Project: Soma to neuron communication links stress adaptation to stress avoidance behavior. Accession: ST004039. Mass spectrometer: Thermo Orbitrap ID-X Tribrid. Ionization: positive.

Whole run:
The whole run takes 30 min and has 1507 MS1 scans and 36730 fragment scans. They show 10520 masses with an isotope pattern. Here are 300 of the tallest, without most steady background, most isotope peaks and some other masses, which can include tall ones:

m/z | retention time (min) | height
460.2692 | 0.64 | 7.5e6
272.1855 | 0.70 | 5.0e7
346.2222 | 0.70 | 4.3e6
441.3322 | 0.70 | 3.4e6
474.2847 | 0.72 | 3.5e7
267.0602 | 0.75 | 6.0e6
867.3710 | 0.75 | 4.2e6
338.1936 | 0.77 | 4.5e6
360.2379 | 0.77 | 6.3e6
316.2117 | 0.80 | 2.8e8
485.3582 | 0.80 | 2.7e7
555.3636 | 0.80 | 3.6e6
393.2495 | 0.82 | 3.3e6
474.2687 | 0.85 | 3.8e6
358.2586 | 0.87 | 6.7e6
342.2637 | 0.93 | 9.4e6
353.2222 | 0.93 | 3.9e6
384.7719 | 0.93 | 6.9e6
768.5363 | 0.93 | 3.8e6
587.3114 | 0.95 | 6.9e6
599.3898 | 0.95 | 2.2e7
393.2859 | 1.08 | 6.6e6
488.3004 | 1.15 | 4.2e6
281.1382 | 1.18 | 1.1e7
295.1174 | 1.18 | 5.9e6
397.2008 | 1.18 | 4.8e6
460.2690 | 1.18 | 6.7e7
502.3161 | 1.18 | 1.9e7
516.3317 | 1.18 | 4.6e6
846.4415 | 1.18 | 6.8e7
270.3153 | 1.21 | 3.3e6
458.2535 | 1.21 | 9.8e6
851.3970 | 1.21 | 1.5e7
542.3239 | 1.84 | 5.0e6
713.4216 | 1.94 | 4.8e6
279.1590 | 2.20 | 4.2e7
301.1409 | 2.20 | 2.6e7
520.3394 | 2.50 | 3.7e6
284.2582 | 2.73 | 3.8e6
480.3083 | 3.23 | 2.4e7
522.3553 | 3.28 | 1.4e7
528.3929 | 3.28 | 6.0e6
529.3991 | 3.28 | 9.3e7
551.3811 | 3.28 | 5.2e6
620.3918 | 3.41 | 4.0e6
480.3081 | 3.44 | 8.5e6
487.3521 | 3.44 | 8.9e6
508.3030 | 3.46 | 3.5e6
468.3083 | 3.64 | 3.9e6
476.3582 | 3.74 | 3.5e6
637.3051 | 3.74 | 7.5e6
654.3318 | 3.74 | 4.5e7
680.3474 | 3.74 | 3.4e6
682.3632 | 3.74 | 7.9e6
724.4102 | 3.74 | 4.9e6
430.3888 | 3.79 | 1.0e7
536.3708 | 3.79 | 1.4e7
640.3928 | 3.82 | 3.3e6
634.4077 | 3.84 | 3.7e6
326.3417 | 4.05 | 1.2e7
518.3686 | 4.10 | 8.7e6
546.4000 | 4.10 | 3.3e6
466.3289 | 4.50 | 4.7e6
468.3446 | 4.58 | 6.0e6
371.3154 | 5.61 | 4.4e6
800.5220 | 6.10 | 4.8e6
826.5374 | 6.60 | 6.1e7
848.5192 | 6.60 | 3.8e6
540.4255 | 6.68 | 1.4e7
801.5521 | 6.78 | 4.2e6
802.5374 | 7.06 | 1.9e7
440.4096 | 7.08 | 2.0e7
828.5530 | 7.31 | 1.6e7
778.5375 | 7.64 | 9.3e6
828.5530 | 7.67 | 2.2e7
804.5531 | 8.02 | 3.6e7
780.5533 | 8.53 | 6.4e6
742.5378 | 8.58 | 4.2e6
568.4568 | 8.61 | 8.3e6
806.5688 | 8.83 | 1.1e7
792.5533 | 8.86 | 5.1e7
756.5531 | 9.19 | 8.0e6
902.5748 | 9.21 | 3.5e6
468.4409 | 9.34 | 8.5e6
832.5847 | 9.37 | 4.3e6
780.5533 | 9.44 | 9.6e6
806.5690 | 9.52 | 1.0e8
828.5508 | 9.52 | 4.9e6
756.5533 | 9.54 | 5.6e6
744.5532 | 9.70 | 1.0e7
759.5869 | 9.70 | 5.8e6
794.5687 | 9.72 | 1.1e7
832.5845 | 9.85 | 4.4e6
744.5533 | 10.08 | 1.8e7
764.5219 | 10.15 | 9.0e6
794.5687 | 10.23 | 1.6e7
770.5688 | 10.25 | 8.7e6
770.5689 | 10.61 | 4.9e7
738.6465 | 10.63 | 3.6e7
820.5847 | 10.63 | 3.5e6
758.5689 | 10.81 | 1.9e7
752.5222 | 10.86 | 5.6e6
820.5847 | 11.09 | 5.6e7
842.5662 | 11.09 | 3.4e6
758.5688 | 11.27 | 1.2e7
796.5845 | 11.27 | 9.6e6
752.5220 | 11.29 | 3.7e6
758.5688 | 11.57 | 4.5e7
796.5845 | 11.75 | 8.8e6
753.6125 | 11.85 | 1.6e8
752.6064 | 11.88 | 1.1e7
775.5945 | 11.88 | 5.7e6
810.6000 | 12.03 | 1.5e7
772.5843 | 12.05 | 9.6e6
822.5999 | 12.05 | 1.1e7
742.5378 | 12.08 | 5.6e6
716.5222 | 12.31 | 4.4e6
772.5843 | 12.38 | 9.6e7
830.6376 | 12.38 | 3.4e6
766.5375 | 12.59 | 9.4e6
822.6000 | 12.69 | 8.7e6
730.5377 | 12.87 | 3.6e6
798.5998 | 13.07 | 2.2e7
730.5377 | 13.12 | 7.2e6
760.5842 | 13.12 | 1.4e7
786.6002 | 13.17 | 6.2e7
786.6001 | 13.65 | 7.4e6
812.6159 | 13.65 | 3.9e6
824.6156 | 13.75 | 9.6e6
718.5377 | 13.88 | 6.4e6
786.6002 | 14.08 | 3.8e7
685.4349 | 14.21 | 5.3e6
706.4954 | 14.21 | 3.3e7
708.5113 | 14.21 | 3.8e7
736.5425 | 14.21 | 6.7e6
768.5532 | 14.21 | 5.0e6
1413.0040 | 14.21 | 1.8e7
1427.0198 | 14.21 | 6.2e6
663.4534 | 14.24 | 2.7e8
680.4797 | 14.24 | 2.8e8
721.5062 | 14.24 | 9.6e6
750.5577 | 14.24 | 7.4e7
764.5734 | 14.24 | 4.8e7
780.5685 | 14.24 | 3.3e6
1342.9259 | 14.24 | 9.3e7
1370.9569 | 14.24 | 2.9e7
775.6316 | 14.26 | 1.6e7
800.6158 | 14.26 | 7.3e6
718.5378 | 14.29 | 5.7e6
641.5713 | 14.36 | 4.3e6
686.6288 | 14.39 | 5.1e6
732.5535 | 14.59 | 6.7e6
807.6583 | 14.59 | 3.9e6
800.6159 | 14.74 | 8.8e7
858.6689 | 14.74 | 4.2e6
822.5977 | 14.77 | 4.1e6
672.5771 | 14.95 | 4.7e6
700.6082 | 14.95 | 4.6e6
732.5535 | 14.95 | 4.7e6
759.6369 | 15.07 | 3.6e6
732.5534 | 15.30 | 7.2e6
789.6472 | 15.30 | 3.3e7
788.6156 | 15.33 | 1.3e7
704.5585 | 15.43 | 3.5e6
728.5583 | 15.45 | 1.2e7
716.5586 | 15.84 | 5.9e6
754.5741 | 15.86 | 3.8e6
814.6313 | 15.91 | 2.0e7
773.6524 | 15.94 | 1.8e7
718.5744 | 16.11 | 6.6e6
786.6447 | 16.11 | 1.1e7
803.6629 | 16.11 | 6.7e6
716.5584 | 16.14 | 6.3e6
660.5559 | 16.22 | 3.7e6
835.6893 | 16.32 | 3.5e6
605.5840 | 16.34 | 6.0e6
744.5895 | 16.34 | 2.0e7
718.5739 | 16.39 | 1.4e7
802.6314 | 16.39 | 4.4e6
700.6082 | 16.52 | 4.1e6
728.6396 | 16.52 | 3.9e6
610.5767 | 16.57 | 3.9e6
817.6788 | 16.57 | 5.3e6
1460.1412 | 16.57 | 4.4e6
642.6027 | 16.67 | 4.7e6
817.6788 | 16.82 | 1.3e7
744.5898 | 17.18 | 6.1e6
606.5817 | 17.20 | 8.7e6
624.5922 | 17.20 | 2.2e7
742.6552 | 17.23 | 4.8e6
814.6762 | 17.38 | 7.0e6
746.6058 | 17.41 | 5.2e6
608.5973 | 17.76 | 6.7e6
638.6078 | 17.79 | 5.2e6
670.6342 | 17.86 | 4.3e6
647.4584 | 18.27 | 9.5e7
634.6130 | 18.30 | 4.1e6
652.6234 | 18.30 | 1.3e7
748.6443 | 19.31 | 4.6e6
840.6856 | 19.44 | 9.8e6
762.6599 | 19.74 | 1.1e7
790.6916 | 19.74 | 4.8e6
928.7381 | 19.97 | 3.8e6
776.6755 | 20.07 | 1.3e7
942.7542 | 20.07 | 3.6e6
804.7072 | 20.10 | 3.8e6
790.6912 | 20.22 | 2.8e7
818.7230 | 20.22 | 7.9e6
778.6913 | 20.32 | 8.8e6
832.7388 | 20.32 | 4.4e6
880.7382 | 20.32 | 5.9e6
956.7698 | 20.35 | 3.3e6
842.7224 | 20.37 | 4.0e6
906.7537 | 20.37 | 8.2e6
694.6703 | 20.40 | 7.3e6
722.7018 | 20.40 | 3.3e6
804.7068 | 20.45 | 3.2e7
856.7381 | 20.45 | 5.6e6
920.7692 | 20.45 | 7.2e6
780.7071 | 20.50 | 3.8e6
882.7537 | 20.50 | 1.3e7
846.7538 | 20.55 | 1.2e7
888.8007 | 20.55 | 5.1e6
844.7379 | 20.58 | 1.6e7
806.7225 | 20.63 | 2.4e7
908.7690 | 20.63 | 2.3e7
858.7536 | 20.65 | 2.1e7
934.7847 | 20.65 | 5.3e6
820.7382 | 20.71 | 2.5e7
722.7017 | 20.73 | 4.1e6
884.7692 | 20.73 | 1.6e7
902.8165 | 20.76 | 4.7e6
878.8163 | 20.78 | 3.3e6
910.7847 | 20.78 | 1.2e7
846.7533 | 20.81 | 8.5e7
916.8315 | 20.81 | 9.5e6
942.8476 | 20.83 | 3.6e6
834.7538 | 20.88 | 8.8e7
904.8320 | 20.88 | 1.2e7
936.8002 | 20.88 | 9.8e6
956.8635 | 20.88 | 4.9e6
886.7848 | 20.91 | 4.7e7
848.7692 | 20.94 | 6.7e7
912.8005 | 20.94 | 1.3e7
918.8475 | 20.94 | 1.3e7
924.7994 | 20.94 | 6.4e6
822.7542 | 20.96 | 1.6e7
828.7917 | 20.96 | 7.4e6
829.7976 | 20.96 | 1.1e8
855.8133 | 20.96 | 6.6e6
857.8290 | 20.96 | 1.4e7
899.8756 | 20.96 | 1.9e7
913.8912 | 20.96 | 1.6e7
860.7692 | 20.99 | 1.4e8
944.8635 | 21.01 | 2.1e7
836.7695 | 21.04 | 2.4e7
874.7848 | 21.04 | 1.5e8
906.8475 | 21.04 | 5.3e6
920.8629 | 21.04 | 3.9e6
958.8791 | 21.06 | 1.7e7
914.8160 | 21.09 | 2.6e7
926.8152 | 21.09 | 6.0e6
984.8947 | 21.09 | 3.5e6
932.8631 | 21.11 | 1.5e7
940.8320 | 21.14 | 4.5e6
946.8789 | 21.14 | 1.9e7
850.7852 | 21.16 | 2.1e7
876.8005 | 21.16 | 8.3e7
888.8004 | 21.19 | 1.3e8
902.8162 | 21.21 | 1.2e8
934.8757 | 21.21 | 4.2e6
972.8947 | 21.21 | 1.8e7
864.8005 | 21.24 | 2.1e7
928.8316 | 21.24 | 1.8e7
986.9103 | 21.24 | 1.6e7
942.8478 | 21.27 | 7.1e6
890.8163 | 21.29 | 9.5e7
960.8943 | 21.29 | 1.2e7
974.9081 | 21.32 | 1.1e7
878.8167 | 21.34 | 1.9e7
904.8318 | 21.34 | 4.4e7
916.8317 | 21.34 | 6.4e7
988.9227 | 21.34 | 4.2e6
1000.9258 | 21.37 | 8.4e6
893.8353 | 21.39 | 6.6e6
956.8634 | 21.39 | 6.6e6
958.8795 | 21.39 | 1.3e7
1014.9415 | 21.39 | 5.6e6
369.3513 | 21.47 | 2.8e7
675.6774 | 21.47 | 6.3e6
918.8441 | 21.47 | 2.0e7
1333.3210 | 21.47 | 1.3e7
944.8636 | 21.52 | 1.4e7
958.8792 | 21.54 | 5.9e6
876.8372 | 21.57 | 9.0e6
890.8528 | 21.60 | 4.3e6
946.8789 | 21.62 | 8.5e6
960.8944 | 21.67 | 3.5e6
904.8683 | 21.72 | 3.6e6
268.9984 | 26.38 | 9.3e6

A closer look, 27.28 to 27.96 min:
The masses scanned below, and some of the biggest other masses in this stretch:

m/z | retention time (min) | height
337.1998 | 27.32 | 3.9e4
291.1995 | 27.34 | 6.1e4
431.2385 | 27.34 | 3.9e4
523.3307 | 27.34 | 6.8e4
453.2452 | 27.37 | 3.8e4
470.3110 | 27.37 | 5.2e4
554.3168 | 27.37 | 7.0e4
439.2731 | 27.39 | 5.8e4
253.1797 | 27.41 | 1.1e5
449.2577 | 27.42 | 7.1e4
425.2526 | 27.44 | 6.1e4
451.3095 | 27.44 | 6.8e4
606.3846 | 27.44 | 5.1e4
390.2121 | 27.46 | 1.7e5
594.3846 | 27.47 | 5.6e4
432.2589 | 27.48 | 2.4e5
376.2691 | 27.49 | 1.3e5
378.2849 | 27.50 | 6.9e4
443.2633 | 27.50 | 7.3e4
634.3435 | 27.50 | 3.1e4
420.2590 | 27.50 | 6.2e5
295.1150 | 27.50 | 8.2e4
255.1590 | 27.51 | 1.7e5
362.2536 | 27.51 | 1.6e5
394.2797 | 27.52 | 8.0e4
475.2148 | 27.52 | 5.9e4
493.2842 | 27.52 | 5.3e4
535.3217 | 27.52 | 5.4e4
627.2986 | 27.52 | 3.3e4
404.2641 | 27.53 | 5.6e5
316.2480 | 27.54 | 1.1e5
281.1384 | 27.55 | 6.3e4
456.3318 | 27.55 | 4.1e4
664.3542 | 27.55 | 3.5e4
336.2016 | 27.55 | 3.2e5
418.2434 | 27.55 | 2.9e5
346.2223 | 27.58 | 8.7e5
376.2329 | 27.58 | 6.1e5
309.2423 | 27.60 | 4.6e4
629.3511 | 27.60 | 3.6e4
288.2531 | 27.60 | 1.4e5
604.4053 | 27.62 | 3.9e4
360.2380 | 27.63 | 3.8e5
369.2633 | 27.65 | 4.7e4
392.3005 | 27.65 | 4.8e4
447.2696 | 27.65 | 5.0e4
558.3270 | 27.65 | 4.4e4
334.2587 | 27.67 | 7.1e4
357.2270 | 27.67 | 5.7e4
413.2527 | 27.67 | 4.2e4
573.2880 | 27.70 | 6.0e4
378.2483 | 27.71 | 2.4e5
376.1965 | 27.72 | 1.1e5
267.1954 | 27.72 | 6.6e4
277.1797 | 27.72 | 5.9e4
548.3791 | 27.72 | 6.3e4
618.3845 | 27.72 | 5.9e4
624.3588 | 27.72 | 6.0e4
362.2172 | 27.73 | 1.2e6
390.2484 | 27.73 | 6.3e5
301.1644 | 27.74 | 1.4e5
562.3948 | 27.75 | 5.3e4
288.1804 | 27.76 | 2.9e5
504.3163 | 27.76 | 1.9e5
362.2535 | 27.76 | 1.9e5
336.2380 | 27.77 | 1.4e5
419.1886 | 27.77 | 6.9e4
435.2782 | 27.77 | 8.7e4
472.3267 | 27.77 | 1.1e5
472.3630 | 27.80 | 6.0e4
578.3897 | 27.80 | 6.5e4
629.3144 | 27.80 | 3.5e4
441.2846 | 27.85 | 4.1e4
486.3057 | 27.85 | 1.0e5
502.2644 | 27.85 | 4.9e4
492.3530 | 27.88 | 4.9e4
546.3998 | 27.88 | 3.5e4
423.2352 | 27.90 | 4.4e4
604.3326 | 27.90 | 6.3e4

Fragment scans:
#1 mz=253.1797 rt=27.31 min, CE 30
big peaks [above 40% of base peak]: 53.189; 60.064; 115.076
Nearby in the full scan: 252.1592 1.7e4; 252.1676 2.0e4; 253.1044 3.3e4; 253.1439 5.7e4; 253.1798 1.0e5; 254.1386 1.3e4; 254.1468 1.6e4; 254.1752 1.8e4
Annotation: Ion formula C15H25O3+; adduct and structure open. A better scan would help confirm this.

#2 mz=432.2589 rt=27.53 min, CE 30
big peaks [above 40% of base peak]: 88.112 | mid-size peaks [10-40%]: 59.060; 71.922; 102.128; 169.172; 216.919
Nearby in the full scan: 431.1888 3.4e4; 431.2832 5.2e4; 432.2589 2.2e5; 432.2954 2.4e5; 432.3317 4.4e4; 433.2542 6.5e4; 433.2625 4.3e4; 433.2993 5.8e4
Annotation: Small ions: 88.112 C5H14N+, 59.060 C2H7N2+. No formula scored well. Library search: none. The spectrum may be mixed.

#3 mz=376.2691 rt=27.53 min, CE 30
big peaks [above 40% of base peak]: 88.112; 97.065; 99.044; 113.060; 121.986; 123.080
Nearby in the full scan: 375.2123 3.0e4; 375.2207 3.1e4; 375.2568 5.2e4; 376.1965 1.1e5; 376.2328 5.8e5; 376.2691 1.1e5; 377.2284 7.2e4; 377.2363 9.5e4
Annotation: Ion formula C19H38NO6+; adduct and structure open. A better scan would help confirm this. The spectrum may be mixed.
Assigned peaks:
- m/z 88.112 C5H14N+
- m/z 97.065 C6H9O+
- m/z 99.044 C5H7O2+
- m/z 113.060 C6H9O2+
- m/z 123.080 C8H11O+

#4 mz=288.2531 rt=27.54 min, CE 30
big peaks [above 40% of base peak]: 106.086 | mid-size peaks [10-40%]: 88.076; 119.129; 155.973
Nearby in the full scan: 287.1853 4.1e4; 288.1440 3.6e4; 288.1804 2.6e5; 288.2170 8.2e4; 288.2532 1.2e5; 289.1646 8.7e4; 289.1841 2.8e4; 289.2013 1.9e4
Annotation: Tentatively Lauryl diethanolamide, CCCCCCCCCCCC(=O)N(CCO)CCO or a related isomer (C16H33NO3, [M+H]+). The spectrum may be mixed.
Candidates for C16H33NO3 [M+H]+, with the chance of each:
- 0.32 Lauryl diethanolamide, CCCCCCCCCCCC(=O)N(CCO)CCO
- 0.68 not listed
Assigned peaks:
- m/z 88.076 C4H10NO+
- m/z 106.086 C4H12NO2+ (C12H22O lost)

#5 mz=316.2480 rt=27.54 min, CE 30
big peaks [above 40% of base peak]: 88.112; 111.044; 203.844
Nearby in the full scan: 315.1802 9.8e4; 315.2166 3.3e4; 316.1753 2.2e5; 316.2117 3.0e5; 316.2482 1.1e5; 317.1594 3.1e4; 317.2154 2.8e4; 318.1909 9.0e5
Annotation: Ion formula C17H34NO4+; adduct and structure open.
Assigned peaks:
- m/z 88.112 C5H14N+
- m/z 111.044 C6H7O2+

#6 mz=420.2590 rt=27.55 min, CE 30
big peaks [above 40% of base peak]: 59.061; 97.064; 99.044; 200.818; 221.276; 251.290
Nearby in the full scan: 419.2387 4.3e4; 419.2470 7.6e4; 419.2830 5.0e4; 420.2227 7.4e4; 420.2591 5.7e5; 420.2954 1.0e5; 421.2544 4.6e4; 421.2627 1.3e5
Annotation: Tentative composition C20H38NO8+. A better scan would help confirm this. Some main peaks are unassigned, so the spectrum may be mixed.

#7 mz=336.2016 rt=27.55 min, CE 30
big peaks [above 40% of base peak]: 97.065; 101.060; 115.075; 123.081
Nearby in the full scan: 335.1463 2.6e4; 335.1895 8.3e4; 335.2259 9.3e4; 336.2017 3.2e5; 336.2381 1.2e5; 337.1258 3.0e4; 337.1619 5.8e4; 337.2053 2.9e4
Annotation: Ion C15H30NO7+, likely [M+NH4]+ of C15H26O7; structure open.
Assigned peaks:
- m/z 97.065 C6H9O+
- m/z 101.060 C5H9O2+
- m/z 115.075 C6H11O2+
- m/z 123.081 C8H11O+

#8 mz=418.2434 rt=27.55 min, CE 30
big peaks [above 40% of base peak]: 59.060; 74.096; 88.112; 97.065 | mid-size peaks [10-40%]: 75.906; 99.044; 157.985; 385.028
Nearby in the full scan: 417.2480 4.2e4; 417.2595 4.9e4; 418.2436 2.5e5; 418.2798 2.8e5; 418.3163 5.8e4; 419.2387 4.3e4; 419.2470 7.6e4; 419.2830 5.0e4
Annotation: Tentative composition C20H36NO8+. Another ion of the same compound would help confirm this. The spectrum may be mixed.
Assigned peaks:
- m/z 74.096 C4H12N+
- m/z 88.112 C5H14N+
- m/z 97.065 C6H9O+
- m/z 99.044 C5H7O2+

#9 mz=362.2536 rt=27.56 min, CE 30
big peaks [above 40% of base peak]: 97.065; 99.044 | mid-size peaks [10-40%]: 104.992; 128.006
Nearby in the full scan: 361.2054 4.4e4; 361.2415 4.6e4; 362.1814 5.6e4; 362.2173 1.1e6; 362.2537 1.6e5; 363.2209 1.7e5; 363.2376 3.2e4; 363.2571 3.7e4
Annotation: Ion formula C18H36NO6+; adduct and structure open. A better scan would help confirm this. The spectrum may be mixed.
Assigned peaks:
- m/z 97.065 C6H9O+
- m/z 99.044 C5H7O2+

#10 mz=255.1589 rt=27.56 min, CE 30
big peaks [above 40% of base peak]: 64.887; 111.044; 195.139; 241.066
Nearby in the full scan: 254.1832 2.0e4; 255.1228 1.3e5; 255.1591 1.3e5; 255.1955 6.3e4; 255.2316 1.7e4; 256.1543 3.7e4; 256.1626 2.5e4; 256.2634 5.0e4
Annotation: Tentative composition C14H23O4+. A better scan would help confirm this. The spectrum may be mixed.

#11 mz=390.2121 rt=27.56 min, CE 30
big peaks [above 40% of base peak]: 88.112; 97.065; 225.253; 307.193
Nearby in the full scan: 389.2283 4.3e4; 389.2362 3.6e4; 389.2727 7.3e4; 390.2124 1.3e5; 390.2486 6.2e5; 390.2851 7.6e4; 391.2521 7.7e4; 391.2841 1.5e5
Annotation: Tentative composition C18H32NO8+. A better scan would help confirm this. The spectrum may be mixed.
Assigned peaks:
- m/z 97.065 C6H9O+

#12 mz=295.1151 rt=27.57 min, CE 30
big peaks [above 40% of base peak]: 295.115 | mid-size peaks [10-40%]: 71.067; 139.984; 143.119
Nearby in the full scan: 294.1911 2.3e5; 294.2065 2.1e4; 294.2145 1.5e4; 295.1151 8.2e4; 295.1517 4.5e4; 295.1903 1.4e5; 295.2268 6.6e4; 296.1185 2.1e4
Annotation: Ion formula C13H20NaO6+; adduct and structure open. Another ion of the same compound would help confirm this. The spectrum may be mixed.

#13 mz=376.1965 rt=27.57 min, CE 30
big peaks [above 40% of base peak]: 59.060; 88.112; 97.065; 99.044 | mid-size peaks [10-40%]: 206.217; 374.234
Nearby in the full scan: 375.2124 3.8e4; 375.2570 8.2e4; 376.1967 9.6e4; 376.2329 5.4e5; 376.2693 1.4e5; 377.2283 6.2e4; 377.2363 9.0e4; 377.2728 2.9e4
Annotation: Tentative composition C17H30NO8+. A better scan would help confirm this. The spectrum may be mixed.
Assigned peaks:
- m/z 97.065 C6H9O+
- m/z 99.044 C5H7O2+

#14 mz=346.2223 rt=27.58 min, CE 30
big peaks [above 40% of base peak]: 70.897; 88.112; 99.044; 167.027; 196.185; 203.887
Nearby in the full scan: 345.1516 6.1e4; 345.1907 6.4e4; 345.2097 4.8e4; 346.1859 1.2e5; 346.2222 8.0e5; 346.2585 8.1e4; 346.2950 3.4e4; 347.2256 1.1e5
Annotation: Tentative composition C17H32NO6+. A better scan would help confirm this. Some main peaks are unassigned, so the spectrum may be mixed.

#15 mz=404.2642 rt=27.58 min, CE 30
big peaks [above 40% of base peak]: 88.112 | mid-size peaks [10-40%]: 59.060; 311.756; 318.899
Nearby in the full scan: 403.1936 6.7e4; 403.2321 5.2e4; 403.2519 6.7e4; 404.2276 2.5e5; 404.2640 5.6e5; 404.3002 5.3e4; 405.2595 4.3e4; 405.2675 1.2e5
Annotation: Tentative composition C20H38NO7+. A better scan would help confirm this.
Assigned peaks:
- m/z 88.112 C5H14N+

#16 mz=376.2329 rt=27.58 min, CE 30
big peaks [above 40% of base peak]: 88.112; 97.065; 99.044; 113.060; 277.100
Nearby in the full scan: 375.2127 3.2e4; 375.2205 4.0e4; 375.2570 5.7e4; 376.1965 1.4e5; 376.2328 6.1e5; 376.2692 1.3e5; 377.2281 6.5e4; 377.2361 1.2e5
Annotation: Tentative composition C18H34NO7+.
Assigned peaks:
- m/z 88.112 C5H14N+
- m/z 97.065 C6H9O+
- m/z 99.044 C5H7O2+
- m/z 113.060 C6H9O2+

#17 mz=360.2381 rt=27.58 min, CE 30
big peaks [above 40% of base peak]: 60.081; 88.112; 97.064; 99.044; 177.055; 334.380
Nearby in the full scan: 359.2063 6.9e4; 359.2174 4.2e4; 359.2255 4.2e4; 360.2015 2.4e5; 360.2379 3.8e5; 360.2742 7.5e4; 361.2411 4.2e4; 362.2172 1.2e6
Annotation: Tentative composition C18H34NO6+. A better scan would help confirm this.
Assigned peaks:
- m/z 60.081 C3H10N+
- m/z 88.112 C5H14N+
- m/z 97.064 C6H9O+
- m/z 99.044 C5H7O2+
- m/z 177.055 C10H9O3+

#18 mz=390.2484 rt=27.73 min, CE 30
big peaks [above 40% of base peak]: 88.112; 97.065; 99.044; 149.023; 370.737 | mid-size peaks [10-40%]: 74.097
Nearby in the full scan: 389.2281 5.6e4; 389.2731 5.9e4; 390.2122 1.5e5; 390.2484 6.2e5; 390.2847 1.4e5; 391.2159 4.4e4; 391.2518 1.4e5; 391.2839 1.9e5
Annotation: Tentative composition C19H36NO7+.
Assigned peaks:
- m/z 74.097 C4H12N+
- m/z 88.112 C5H14N+
- m/z 97.065 C6H9O+
- m/z 99.044 C5H7O2+
- m/z 149.023 C8H5O3+

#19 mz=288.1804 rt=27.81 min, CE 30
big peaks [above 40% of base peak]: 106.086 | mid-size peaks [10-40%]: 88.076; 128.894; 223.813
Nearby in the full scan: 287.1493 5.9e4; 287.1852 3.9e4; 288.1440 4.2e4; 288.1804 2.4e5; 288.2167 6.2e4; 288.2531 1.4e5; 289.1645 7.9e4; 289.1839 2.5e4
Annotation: Ion formula C14H26NO5+; adduct and structure open.
Assigned peaks:
- m/z 88.076 C4H10NO+
- m/z 106.086 C4H12NO2+ (C10H14O3 lost)

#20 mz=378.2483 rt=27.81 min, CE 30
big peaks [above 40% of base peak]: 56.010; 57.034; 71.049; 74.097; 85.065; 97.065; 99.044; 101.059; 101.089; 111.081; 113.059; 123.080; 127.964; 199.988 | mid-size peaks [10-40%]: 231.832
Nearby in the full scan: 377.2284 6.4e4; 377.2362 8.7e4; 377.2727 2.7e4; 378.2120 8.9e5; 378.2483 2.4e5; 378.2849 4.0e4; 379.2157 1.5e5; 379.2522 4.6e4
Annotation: Ion formula C18H36NO7+; adduct and structure open.
Assigned peaks:
- m/z 57.034 C3H5O+
- m/z 71.049 C4H7O+
- m/z 74.097 C4H12N+
- m/z 85.065 C5H9O+
- m/z 97.065 C6H9O+
- m/z 99.044 C5H7O2+
- m/z 101.059 C5H9O2+
- m/z 111.081 C7H11O+
- m/z 113.059 C6H9O2+
- m/z 123.080 C8H11O+

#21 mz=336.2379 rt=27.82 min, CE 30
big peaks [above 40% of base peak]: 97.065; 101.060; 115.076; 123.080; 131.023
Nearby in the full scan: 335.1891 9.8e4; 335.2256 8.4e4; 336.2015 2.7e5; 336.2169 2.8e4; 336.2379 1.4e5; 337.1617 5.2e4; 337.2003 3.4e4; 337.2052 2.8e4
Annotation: Ion formula C16H34NO6+; adduct and structure open.
Assigned peaks:
- m/z 97.065 C6H9O+
- m/z 101.060 C5H9O2+
- m/z 115.076 C6H11O2+
- m/z 123.080 C8H11O+

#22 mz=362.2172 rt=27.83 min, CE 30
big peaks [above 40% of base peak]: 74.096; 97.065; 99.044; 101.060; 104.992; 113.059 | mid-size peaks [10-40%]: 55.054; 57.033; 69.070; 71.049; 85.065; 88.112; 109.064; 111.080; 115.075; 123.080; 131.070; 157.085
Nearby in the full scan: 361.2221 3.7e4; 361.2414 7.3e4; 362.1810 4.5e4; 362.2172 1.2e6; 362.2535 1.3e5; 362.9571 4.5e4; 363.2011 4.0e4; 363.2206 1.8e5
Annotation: Tentative composition C17H32NO7+.
Assigned peaks:
- m/z 55.054 C4H7+
- m/z 57.033 C3H5O+
- m/z 69.070 C5H9+
- m/z 71.049 C4H7O+
- m/z 85.065 C5H9O+
- m/z 97.065 C6H9O+
- m/z 99.044 C5H7O2+
- m/z 101.060 C5H9O2+
- m/z 109.064 C7H9O+
- m/z 111.080 C7H11O+
- m/z 113.059 C6H9O2+
- m/z 115.075 C6H11O2+
- m/z 123.080 C8H11O+
- m/z 131.070 C6H11O3+
- m/z 157.085 C8H13O3+

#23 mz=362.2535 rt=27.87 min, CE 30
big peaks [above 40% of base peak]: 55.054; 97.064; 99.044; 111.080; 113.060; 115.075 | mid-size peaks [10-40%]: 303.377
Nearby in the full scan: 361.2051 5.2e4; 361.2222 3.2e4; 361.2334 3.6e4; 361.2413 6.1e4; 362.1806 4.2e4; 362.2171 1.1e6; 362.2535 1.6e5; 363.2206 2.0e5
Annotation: Ion formula C18H36NO6+; adduct and structure open.
Assigned peaks:
- m/z 55.054 C4H7+
- m/z 97.064 C6H9O+
- m/z 99.044 C5H7O2+
- m/z 111.080 C7H11O+
- m/z 113.060 C6H9O2+
- m/z 115.075 C6H11O2+

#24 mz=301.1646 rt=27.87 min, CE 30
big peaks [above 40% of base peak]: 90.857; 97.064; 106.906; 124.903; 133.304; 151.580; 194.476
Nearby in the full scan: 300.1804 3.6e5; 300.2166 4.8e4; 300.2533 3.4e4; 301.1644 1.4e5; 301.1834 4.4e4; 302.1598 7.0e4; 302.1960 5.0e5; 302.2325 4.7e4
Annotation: Tentative composition C15H25O6+. Another ion of the same compound would help confirm this. Some main peaks are unassigned, so the spectrum may be mixed.

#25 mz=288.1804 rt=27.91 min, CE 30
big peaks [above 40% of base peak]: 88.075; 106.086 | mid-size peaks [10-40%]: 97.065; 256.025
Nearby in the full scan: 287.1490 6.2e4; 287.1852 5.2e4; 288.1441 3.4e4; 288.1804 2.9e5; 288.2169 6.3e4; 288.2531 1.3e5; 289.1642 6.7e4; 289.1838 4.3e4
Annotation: Ion formula C14H26NO5+; adduct and structure open.
Assigned peaks:
- m/z 88.075 C4H10NO+
- m/z 97.065 C6H9O+ (C8H17NO4 lost)
- m/z 106.086 C4H12NO2+ (C10H14O3 lost)

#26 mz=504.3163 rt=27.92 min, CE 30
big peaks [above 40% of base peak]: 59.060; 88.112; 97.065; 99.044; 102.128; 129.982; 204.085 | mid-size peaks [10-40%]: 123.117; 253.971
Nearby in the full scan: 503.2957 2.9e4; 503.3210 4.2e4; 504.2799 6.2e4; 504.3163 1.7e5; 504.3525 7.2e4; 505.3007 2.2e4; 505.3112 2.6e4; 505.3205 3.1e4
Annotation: Tentative composition C25H46NO9+.
Candidates for C25H45NO9 [M+H]+, with the chance of each:
- 0.49 Pederin, C=C1CC(OC)(C(O)C(=O)NC(OC)C2CC(O)C(C)(C)C(CC(COC)OC)O2)OC(C)C1C
- 0.51 not listed
Assigned peaks:
- m/z 88.112 C5H14N+
- m/z 97.065 C6H9O+
- m/z 99.044 C5H7O2+
- m/z 102.128 C6H16N+
- m/z 123.117 C9H15+
- m/z 204.085 C8H14NO5+

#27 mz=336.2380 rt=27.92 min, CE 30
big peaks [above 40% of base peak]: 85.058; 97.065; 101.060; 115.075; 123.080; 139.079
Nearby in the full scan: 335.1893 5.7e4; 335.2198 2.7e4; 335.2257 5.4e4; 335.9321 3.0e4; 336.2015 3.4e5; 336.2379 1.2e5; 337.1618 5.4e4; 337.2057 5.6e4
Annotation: Tentative composition C16H34NO6+. The spectrum may be mixed.
Assigned peaks:
- m/z 97.065 C6H9O+
- m/z 101.060 C5H9O2+
- m/z 115.075 C6H11O2+
- m/z 123.080 C8H11O+

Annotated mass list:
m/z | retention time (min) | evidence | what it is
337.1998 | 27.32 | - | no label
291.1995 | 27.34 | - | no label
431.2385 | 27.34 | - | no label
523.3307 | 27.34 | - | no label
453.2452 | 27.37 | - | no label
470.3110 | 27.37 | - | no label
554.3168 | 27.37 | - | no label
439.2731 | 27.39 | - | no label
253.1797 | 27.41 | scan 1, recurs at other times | probably C15H25O3+ (perhaps background, or a peak's tail)
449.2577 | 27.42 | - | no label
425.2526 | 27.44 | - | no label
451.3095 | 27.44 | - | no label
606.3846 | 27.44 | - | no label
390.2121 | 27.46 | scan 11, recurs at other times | tentatively C18H32NO8+ (the spectrum may be mixed) (perhaps background, or a peak's tail)
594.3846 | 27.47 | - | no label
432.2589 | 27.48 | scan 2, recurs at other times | no label (perhaps background, or a peak's tail)
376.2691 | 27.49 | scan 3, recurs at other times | probably C19H38NO6+ (the spectrum may be mixed) (perhaps background, or a peak's tail)
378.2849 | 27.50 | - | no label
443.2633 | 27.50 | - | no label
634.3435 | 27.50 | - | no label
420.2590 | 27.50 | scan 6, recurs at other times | tentatively C20H38NO8+ (the spectrum may be mixed) (perhaps background, or a peak's tail)
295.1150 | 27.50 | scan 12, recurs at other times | probably C13H20NaO6+ (the spectrum may be mixed) (perhaps background, or a peak's tail)
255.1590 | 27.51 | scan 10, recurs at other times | tentatively C14H23O4+ (the spectrum may be mixed) (perhaps background, or a peak's tail)
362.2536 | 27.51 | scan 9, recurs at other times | probably C18H36NO6+ (the spectrum may be mixed) (perhaps background, or a peak's tail)
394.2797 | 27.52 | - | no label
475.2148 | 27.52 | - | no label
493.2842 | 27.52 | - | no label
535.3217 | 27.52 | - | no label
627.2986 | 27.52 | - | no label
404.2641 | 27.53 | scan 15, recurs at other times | tentatively C20H38NO7+ (perhaps background, or a peak's tail)
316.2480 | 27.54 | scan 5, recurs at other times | C17H34NO4+ (perhaps background, or a peak's tail)
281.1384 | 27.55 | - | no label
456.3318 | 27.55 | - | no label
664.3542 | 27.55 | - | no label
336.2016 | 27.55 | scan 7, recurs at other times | probably C15H26O7 [M+NH4]+ (perhaps background, or a peak's tail)
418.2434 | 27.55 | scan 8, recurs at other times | tentatively C20H36NO8+ (the spectrum may be mixed) (perhaps background, or a peak's tail)
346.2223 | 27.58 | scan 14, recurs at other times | tentatively C17H32NO6+ (the spectrum may be mixed) (perhaps background, or a peak's tail)
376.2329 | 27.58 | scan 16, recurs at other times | tentatively C18H34NO7+ (perhaps background, or a peak's tail)
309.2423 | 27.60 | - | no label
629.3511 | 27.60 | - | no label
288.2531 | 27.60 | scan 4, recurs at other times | tentatively Lauryl diethanolamide or an isomer, C16H33NO3 [M+H]+ (the spectrum may be mixed), usually a lab contaminant (perhaps background, or a peak's tail)
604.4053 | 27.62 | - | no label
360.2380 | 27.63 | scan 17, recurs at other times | tentatively C18H34NO6+ (perhaps background, or a peak's tail)
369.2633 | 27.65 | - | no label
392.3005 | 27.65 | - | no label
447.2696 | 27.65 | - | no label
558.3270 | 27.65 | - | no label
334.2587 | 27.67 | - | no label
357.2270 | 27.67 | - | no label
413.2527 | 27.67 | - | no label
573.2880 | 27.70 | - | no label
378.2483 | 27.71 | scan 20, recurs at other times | C18H36NO7+ (perhaps background, or a peak's tail)
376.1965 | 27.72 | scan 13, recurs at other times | tentatively C17H30NO8+ (the spectrum may be mixed) (perhaps background, or a peak's tail)
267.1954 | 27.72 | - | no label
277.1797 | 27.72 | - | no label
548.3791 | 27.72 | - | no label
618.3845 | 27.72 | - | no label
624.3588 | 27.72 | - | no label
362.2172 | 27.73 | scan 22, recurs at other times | tentatively C17H32NO7+ (perhaps background, or a peak's tail)
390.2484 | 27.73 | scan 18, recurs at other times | tentatively C19H36NO7+ (perhaps background, or a peak's tail)
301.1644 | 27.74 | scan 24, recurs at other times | tentatively C15H25O6+ (the spectrum may be mixed) (perhaps background, or a peak's tail)
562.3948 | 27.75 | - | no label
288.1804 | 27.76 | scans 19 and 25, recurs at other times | C14H26NO5+ (perhaps background, or a peak's tail)
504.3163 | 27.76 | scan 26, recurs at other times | tentatively C25H46NO9+ (perhaps background, or a peak's tail)
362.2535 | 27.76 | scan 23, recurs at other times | C18H36NO6+ (perhaps background, or a peak's tail)
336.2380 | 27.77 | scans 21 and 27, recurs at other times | C16H34NO6+ (perhaps background, or a peak's tail)
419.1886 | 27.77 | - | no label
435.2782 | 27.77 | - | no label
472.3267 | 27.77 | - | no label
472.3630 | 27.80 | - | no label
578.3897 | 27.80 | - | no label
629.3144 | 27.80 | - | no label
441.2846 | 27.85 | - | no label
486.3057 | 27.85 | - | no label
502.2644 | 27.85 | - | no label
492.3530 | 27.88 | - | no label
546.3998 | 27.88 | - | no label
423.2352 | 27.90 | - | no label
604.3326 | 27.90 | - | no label